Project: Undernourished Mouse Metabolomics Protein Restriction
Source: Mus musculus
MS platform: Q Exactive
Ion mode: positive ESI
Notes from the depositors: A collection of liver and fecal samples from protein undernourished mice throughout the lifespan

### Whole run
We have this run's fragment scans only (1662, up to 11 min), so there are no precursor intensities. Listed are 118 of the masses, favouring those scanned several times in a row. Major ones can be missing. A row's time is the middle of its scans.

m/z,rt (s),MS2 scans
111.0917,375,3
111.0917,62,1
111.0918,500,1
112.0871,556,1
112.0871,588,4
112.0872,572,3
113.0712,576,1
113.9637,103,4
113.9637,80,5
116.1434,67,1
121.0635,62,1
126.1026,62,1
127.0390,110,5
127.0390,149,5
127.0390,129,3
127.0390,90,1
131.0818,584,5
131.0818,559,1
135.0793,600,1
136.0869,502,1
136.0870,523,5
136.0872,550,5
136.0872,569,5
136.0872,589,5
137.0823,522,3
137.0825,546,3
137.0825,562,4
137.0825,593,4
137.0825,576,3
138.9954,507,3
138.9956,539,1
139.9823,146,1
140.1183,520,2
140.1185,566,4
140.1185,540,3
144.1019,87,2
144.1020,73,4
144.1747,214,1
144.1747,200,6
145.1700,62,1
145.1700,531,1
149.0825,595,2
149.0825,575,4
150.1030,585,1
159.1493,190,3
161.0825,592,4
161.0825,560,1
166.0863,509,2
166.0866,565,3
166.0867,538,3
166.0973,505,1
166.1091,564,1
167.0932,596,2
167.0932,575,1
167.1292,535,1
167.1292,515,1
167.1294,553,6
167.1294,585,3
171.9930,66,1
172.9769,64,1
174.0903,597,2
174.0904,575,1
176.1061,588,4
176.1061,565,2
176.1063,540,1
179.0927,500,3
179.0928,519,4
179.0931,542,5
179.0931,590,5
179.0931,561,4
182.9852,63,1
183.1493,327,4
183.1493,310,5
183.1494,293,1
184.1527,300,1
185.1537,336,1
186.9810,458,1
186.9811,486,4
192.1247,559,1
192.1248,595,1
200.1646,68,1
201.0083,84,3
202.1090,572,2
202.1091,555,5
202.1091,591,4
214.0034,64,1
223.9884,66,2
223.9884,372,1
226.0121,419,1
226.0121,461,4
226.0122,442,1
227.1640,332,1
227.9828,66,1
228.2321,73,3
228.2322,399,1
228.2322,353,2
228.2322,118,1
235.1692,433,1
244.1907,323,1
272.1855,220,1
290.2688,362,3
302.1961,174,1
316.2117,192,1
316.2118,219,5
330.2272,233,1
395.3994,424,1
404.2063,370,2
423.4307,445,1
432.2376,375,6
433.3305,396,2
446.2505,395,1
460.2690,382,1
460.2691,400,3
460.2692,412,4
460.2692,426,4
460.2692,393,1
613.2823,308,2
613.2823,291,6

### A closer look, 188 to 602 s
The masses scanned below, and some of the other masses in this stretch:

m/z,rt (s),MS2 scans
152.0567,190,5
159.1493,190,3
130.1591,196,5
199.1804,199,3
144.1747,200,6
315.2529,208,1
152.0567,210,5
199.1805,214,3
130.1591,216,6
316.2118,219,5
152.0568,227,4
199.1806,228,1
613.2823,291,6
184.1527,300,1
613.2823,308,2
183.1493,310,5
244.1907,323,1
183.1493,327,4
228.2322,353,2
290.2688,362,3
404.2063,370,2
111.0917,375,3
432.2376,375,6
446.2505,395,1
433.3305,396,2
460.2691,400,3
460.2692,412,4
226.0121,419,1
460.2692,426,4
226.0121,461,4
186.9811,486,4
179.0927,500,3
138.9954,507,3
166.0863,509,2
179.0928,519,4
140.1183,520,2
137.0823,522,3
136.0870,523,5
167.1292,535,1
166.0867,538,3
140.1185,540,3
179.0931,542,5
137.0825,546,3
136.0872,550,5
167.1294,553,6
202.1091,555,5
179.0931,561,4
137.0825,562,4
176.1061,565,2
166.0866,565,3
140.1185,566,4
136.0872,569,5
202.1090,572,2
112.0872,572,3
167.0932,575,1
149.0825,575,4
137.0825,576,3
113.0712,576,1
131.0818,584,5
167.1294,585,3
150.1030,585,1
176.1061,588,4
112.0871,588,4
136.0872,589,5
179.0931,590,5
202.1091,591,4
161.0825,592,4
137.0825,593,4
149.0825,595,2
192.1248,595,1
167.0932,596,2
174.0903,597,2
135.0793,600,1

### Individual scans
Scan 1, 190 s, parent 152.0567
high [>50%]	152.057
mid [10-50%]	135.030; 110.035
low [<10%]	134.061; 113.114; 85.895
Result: Composition C5H6N5O+; not identified further. (p = 1.00).
Assigned peaks:
  110.035 = C4H4N3O+ (loss of CH2N2)
  135.030 = C5H3N4O+ (loss of NH3)
  152.057 = C5H6N5O+ precursor

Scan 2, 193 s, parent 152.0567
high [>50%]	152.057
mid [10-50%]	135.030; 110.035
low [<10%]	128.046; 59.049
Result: Composition C5H6N5O+; not identified further. (p = 1.00).
Assigned peaks:
  110.035 = C4H4N3O+ (loss of CH2N2)
  135.030 = C5H3N4O+ (loss of NH3)
  152.057 = C5H6N5O+ precursor

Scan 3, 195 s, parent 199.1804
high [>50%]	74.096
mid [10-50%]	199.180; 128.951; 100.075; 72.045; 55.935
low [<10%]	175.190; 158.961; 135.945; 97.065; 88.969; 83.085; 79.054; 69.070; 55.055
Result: C11H23N2O+; most likely C11H22N2O as [M+H]+. No structure assigned. (p = 0.92). Class: Organic carbonic acids and derivatives.
Candidates for C11H22N2O [M+H]+, with the chance of each:
  3-cyclohexyl-1,1-diethylurea, CCN(CC)C(=O)NC1CCCCC1 20%
  other 80%
Assigned peaks:
  55.055 = C4H7+
  69.070 = C5H9+
  72.045 = C3H6NO+
  74.096 = C4H12N+
  79.054 = C6H7+
  83.085 = C6H11+
  97.065 = C6H9O+
  100.075 = C5H10NO+ (loss of C6H13N)
  199.180 = C11H23N2O+ precursor

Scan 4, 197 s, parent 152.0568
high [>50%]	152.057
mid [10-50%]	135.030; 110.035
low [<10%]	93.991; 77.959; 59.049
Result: Composition C5H6N5O+; not identified further. (p = 1.00).
Assigned peaks:
  110.035 = C4H4N3O+ (loss of CH2N2)
  135.030 = C5H3N4O+ (loss of NH3)
  152.057 = C5H6N5O+ precursor

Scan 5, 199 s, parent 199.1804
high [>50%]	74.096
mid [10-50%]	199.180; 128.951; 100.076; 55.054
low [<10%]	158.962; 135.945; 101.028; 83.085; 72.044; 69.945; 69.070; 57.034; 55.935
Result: C11H23N2O+; most likely C11H22N2O as [M+H]+. No structure assigned. (p = 0.93).
Candidates for C11H22N2O [M+H]+, with the chance of each:
  3-cyclohexyl-1,1-diethylurea, CCN(CC)C(=O)NC1CCCCC1 20%
  other 80%
Assigned peaks:
  55.054 = C4H7+
  57.034 = C3H5O+
  69.070 = C5H9+
  72.044 = C3H6NO+
  74.096 = C4H12N+
  83.085 = C6H11+
  100.076 = C5H10NO+ (loss of C6H13N)
  199.180 = C11H23N2O+ precursor

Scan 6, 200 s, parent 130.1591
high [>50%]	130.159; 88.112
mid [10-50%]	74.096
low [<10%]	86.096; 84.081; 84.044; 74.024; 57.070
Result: Composition C8H20N+; not identified further. (p = 1.00). Class: Organonitrogen compounds.
Assigned peaks:
  57.070 = C4H9+ (loss of C4H11N)
  74.096 = C4H12N+ (loss of C4H8)
  88.112 = C5H14N+ (loss of C3H6)
  130.159 = C8H20N+ precursor

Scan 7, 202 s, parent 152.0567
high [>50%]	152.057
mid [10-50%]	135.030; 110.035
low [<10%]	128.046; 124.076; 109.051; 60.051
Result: Composition C5H6N5O+; not identified further. (p = 1.00).
Assigned peaks:
  109.051 = C4H5N4+ (loss of HNCO)
  110.035 = C4H4N3O+ (loss of CH2N2)
  135.030 = C5H3N4O+ (loss of NH3)
  152.057 = C5H6N5O+ precursor

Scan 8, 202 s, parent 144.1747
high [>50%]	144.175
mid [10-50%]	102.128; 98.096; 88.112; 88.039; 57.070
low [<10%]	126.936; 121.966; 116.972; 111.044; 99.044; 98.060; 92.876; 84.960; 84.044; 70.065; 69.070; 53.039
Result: C9H22N+; most likely C9H21N as [M+H]+. No structure assigned. (p = 0.93). Class: Organonitrogen compounds.
Candidates for C9H21N [M+H]+, with the chance of each:
  Tripropylamine, CCCN(CCC)CCC 35%
  nonan-1-amine, CCCCCCCCCN 4%
  other 61%
Assigned peaks:
  57.070 = C4H9+ (loss of C5H13N)
  69.070 = C5H9+
  88.112 = C5H14N+ (loss of C4H8)
  102.128 = C6H16N+ (loss of C3H6)
  144.175 = C9H22N+ precursor

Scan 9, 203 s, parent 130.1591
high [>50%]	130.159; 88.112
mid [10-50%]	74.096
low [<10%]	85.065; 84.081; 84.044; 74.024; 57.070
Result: Composition C8H20N+; not identified further. (p = 1.00). Class: Organonitrogen compounds.
Assigned peaks:
  57.070 = C4H9+ (loss of C4H11N)
  74.096 = C4H12N+ (loss of C4H8)
  88.112 = C5H14N+ (loss of C3H6)
  130.159 = C8H20N+ precursor

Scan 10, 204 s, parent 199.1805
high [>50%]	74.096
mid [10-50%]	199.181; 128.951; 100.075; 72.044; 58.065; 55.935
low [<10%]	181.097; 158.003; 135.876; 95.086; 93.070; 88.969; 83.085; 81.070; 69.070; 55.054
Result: C11H23N2O+; most likely C11H22N2O as [M+H]+. No structure assigned. (p = 0.91). Class: Organic carbonic acids and derivatives.
Candidates for C11H22N2O [M+H]+, with the chance of each:
  3-cyclohexyl-1,1-diethylurea, CCN(CC)C(=O)NC1CCCCC1 20%
  other 80%
Assigned peaks:
  55.054 = C4H7+
  58.065 = C3H8N+
  69.070 = C5H9+
  72.044 = C3H6NO+
  74.096 = C4H12N+
  81.070 = C6H9+
  83.085 = C6H11+
  93.070 = C7H9+
  95.086 = C7H11+
  100.075 = C5H10NO+ (loss of C6H13N)
  199.181 = C11H23N2O+ precursor

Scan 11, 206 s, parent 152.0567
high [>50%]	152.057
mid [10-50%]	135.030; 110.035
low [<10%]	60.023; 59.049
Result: Composition C5H6N5O+; not identified further. (p = 1.00).
Assigned peaks:
  110.035 = C4H4N3O+ (loss of CH2N2)
  135.030 = C5H3N4O+ (loss of NH3)
  152.057 = C5H6N5O+ precursor

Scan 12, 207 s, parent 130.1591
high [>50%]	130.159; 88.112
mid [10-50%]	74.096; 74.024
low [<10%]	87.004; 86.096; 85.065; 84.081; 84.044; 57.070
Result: Composition C8H20N+; not identified further. (p = 1.00).
Assigned peaks:
  57.070 = C4H9+ (loss of C4H11N)
  74.096 = C4H12N+ (loss of C4H8)
  88.112 = C5H14N+ (loss of C3H6)
  130.159 = C8H20N+ precursor

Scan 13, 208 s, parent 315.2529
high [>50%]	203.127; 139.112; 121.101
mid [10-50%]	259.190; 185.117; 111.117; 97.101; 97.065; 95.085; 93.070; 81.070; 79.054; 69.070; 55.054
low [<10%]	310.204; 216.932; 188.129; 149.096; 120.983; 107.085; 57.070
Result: Level 2: Dibutyl sebacate | C18H34O4 | [M+H]+ | CCCCOC(=O)CCCCCCCCC(=O)OCCCC No standard was run, so an isomer is possible.
Assigned peaks:
  55.054 = C4H7+
  57.070 = C4H9+
  69.070 = C5H9+
  79.054 = C6H7+
  81.070 = C6H9+
  93.070 = C7H9+
  95.085 = C7H11+
  97.065 = C6H9O+
  97.101 = C7H13+
  107.085 = C8H11+
  111.117 = C8H15+
  121.101 = C9H13+
  139.112 = C9H15O+
  149.096 = C10H13O+
  185.117 = C10H17O3+
  203.127 = C10H19O4+
  259.190 = C14H27O4+ (loss of C4H8)

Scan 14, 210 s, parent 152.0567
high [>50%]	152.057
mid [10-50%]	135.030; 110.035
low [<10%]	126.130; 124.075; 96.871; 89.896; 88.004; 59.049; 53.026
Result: Composition C5H6N5O+; not identified further. (p = 1.00).
Assigned peaks:
  110.035 = C4H4N3O+ (loss of CH2N2)
  135.030 = C5H3N4O+ (loss of NH3)
  152.057 = C5H6N5O+ precursor

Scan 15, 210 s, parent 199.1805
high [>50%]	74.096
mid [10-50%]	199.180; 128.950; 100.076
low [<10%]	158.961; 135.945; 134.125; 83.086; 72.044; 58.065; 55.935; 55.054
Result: C11H23N2O+; most likely C11H22N2O as [M+H]+. No structure assigned. (p = 0.93). Class: Organic carbonic acids and derivatives.
Candidates for C11H22N2O [M+H]+, with the chance of each:
  3-cyclohexyl-1,1-diethylurea, CCN(CC)C(=O)NC1CCCCC1 20%
  other 80%
Assigned peaks:
  55.054 = C4H7+
  58.065 = C3H8N+
  72.044 = C3H6NO+
  74.096 = C4H12N+
  100.076 = C5H10NO+ (loss of C6H13N)
  199.180 = C11H23N2O+ precursor

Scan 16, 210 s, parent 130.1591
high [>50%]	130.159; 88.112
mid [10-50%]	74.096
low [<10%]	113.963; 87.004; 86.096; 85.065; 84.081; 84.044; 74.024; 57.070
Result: Composition C8H20N+; not identified further. (p = 1.00).
Assigned peaks:
  57.070 = C4H9+ (loss of C4H11N)
  74.096 = C4H12N+ (loss of C4H8)
  88.112 = C5H14N+ (loss of C3H6)
  130.159 = C8H20N+ precursor

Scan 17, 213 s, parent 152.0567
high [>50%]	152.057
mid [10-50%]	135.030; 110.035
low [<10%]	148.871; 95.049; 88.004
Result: Composition C5H6N5O+; not identified further. (p = 1.00).
Assigned peaks:
  110.035 = C4H4N3O+ (loss of CH2N2)
  135.030 = C5H3N4O+ (loss of NH3)
  152.057 = C5H6N5O+ precursor

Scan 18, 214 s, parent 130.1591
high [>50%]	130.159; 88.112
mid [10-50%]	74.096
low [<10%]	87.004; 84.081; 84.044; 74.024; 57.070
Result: Composition C8H20N+; not identified further. (p = 1.00). Class: Organonitrogen compounds.
Assigned peaks:
  57.070 = C4H9+ (loss of C4H11N)
  74.096 = C4H12N+ (loss of C4H8)
  88.112 = C5H14N+ (loss of C3H6)
  130.159 = C8H20N+ precursor

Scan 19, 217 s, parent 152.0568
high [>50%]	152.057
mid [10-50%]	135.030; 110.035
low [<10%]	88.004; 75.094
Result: Composition C5H6N5O+; not identified further. (p = 1.00).
Assigned peaks:
  110.035 = C4H4N3O+ (loss of CH2N2)
  135.030 = C5H3N4O+ (loss of NH3)
  152.057 = C5H6N5O+ precursor

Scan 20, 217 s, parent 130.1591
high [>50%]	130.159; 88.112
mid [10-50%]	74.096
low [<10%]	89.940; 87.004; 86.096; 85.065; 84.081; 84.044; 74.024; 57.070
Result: Composition C8H20N+; not identified further. (p = 1.00). Class: Organonitrogen compounds.
Assigned peaks:
  57.070 = C4H9+ (loss of C4H11N)
  74.096 = C4H12N+ (loss of C4H8)
  88.112 = C5H14N+ (loss of C3H6)
  130.159 = C8H20N+ precursor

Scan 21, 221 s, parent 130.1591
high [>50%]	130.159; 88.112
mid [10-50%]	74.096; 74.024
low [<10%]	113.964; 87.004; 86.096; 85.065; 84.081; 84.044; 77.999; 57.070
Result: Composition C8H20N+; not identified further. (p = 1.00). Class: Organonitrogen compounds.
Assigned peaks:
  57.070 = C4H9+ (loss of C4H11N)
  74.096 = C4H12N+ (loss of C4H8)
  86.096 = C5H12N+ (loss of C3H8)
  88.112 = C5H14N+ (loss of C3H6)
  130.159 = C8H20N+ precursor

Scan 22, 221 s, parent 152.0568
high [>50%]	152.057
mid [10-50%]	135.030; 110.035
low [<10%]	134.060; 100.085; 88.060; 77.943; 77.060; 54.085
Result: Composition C5H6N5O+; not identified further. (p = 1.00). Class: Imidazopyrimidines.
Assigned peaks:
  110.035 = C4H4N3O+ (loss of CH2N2)
  135.030 = C5H3N4O+ (loss of NH3)
  152.057 = C5H6N5O+ precursor

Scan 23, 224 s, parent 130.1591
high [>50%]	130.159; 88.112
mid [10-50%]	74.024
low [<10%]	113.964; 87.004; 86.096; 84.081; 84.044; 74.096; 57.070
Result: Composition C8H20N+; not identified further. (p = 1.00). Class: Organonitrogen compounds.
Assigned peaks:
  57.070 = C4H9+ (loss of C4H11N)
  74.096 = C4H12N+ (loss of C4H8)
  88.112 = C5H14N+ (loss of C3H6)
  130.159 = C8H20N+ precursor

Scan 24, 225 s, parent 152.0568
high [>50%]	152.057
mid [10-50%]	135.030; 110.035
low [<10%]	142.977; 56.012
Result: Composition C5H6N5O+; not identified further. (p = 1.00).
Assigned peaks:
  56.012 = C2H2NO+ (loss of C3H4N4)
  110.035 = C4H4N3O+ (loss of CH2N2)
  135.030 = C5H3N4O+ (loss of NH3)
  152.057 = C5H6N5O+ precursor

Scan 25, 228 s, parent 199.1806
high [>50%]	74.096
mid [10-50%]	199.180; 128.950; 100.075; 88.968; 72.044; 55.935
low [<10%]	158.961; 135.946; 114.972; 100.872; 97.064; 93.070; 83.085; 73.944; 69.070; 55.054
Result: C11H23N2O+; most likely C11H22N2O as [M+H]+. No structure assigned. (p = 0.91). Class: Organic carbonic acids and derivatives.
Candidates for C11H22N2O [M+H]+, with the chance of each:
  3-cyclohexyl-1,1-diethylurea, CCN(CC)C(=O)NC1CCCCC1 20%
  other 80%
Assigned peaks:
  55.054 = C4H7+
  69.070 = C5H9+
  72.044 = C3H6NO+
  74.096 = C4H12N+
  83.085 = C6H11+
  93.070 = C7H9+
  97.064 = C6H9O+
  100.075 = C5H10NO+ (loss of C6H13N)
  199.180 = C11H23N2O+ precursor

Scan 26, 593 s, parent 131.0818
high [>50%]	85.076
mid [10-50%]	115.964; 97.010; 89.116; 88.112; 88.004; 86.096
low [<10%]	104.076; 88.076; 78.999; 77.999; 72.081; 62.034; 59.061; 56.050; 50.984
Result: Ion formula probably C5H11N2O2+.

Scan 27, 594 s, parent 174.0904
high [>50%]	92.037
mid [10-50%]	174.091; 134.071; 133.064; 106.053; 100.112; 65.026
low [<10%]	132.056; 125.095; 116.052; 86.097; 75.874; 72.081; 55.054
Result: By mass alone: 100.112 C6H14N+, 86.097 C5H12N+, 72.081 C4H10N+, 55.054 C4H7+.

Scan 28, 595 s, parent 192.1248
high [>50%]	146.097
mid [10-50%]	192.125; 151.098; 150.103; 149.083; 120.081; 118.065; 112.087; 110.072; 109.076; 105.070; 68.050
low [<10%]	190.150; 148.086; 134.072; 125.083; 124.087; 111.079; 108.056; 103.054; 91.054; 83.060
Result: Ion formula probably C9H14N5+. This scan alone may not settle the call. (p = 0.75).
Assigned peaks:
  68.050 = C4H6N+
  83.060 = C4H7N2+
  108.056 = C5H6N3+ (loss of C4H8N2)
  109.076 = C6H9N2+ (loss of C3H5N3)
  110.072 = C5H8N3+ (loss of C4H6N2)
  112.087 = C5H10N3+ (loss of C4H4N2)
  124.087 = C6H10N3+ (loss of C3H4N2)
  125.083 = C5H9N4+ (loss of C4H5N)
  134.072 = C7H8N3+ (loss of C2H6N2)
  148.086 = C8H10N3+ (loss of CH4N2)
  149.083 = C7H9N4+ (loss of C2H5N)
  150.103 = C8H12N3+ (loss of CH2N2)
  151.098 = C7H11N4+ (loss of C2H3N)
  192.125 = C9H14N5+ precursor

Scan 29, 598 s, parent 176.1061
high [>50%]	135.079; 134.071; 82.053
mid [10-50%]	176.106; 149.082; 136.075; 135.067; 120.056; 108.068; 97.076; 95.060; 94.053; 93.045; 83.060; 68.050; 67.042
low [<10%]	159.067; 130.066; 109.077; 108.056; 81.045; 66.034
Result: Ion formula probably C11H14NO+. This scan alone may not settle the call.

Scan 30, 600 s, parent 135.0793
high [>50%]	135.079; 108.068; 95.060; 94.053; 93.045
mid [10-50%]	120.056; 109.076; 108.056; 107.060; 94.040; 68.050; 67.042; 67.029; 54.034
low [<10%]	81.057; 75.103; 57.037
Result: Mass differences fit HCN to 108.068. By mass alone: 107.060 C6H7N2+, 95.060 C5H7N2+, 93.045 C5H5N2+, 68.050 C4H6N+, 67.029 C3H3N2+.

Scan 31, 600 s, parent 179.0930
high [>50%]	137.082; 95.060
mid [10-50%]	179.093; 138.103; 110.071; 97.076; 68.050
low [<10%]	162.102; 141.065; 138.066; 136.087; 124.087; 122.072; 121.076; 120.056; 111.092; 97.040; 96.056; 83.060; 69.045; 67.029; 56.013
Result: C8H11N4O+; most likely C8H10N4O as [M+H]+. No structure assigned. (p = 0.81).
Assigned peaks:
  56.013 = C2H2NO+
  67.029 = C3H3N2+
  68.050 = C4H6N+
  69.045 = C3H5N2+
  83.060 = C4H7N2+ (loss of C4H4N2O)
  95.060 = C5H7N2+ (loss of C3H4N2O)
  96.056 = C4H6N3+ (loss of C4H5NO)
  97.040 = C4H5N2O+ (loss of C4H6N2)
  97.076 = C5H9N2+ (loss of C3H2N2O)
  110.071 = C5H8N3+ (loss of C3H3NO)
  111.092 = C6H11N2+ (loss of C2N2O)
  120.056 = C6H6N3+ (loss of C2H5NO)
  121.076 = C7H9N2+ (loss of CH2N2O)
  122.072 = C6H8N3+ (loss of C2H3NO)
  124.087 = C6H10N3+ (loss of C2HNO)
  136.087 = C7H10N3+ (loss of HNCO)
  137.082 = C6H9N4+ (loss of C2H2O)
  138.066 = C6H8N3O+ (loss of C2H3N)
  179.093 = C8H11N4O+ precursor

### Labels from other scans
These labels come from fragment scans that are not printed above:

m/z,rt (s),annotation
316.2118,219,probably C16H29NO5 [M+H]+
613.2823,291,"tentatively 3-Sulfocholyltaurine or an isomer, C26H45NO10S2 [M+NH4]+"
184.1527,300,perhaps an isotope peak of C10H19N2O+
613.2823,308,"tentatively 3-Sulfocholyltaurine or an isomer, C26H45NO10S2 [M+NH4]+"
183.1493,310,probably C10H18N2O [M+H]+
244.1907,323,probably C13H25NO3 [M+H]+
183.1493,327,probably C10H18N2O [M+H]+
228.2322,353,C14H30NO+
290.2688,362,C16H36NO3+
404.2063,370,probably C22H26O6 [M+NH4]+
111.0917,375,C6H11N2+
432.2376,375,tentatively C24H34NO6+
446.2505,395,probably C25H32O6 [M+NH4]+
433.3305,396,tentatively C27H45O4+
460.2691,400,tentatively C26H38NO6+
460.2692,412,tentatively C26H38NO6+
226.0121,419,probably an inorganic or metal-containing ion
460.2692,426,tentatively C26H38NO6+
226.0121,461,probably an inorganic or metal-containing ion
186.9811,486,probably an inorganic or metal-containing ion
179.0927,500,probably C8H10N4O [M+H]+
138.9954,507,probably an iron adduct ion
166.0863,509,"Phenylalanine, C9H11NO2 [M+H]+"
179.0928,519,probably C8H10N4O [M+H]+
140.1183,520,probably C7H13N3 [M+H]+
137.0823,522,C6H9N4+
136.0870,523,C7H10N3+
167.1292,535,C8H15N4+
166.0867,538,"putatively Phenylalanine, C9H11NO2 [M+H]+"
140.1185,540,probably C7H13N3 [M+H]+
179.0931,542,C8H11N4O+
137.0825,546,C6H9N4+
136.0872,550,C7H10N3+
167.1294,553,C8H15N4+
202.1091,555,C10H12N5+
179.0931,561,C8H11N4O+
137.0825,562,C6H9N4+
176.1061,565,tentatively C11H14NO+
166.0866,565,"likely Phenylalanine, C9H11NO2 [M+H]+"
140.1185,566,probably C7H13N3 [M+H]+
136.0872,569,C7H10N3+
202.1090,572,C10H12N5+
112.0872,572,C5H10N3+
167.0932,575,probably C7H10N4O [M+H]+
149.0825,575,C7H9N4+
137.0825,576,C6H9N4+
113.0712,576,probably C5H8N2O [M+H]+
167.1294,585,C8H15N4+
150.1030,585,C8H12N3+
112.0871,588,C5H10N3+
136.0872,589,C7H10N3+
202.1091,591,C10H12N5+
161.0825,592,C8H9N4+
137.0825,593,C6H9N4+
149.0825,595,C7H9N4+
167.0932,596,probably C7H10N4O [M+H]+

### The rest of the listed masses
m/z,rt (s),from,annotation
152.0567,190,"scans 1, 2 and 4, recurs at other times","C5H6N5O+ (perhaps background, or a peak's tail)"
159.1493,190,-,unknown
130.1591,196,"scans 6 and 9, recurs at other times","C8H20N+ (perhaps background, or a peak's tail)"
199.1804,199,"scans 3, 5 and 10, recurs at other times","probably C11H22N2O [M+H]+ (perhaps background, or a peak's tail)"
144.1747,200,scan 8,probably C9H21N [M+H]+
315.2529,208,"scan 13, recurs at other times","putatively Dibutyl sebacate, C18H34O4 [M+H]+, usually a lab contaminant (perhaps background, or a peak's tail)"
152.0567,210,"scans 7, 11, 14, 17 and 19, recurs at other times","C5H6N5O+ (perhaps background, or a peak's tail)"
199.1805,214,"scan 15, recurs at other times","probably C11H22N2O [M+H]+ (perhaps background, or a peak's tail)"
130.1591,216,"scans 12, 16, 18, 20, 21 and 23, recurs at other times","C8H20N+ (perhaps background, or a peak's tail)"
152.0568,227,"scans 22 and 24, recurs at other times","C5H6N5O+ (perhaps background, or a peak's tail)"
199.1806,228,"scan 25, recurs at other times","probably C11H22N2O [M+H]+ (perhaps background, or a peak's tail)"
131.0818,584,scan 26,tentatively C5H11N2O2+
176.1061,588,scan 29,tentatively C11H14NO+
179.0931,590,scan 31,probably C8H10N4O [M+H]+
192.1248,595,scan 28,tentatively C9H14N5+
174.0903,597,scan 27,unknown
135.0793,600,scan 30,unknown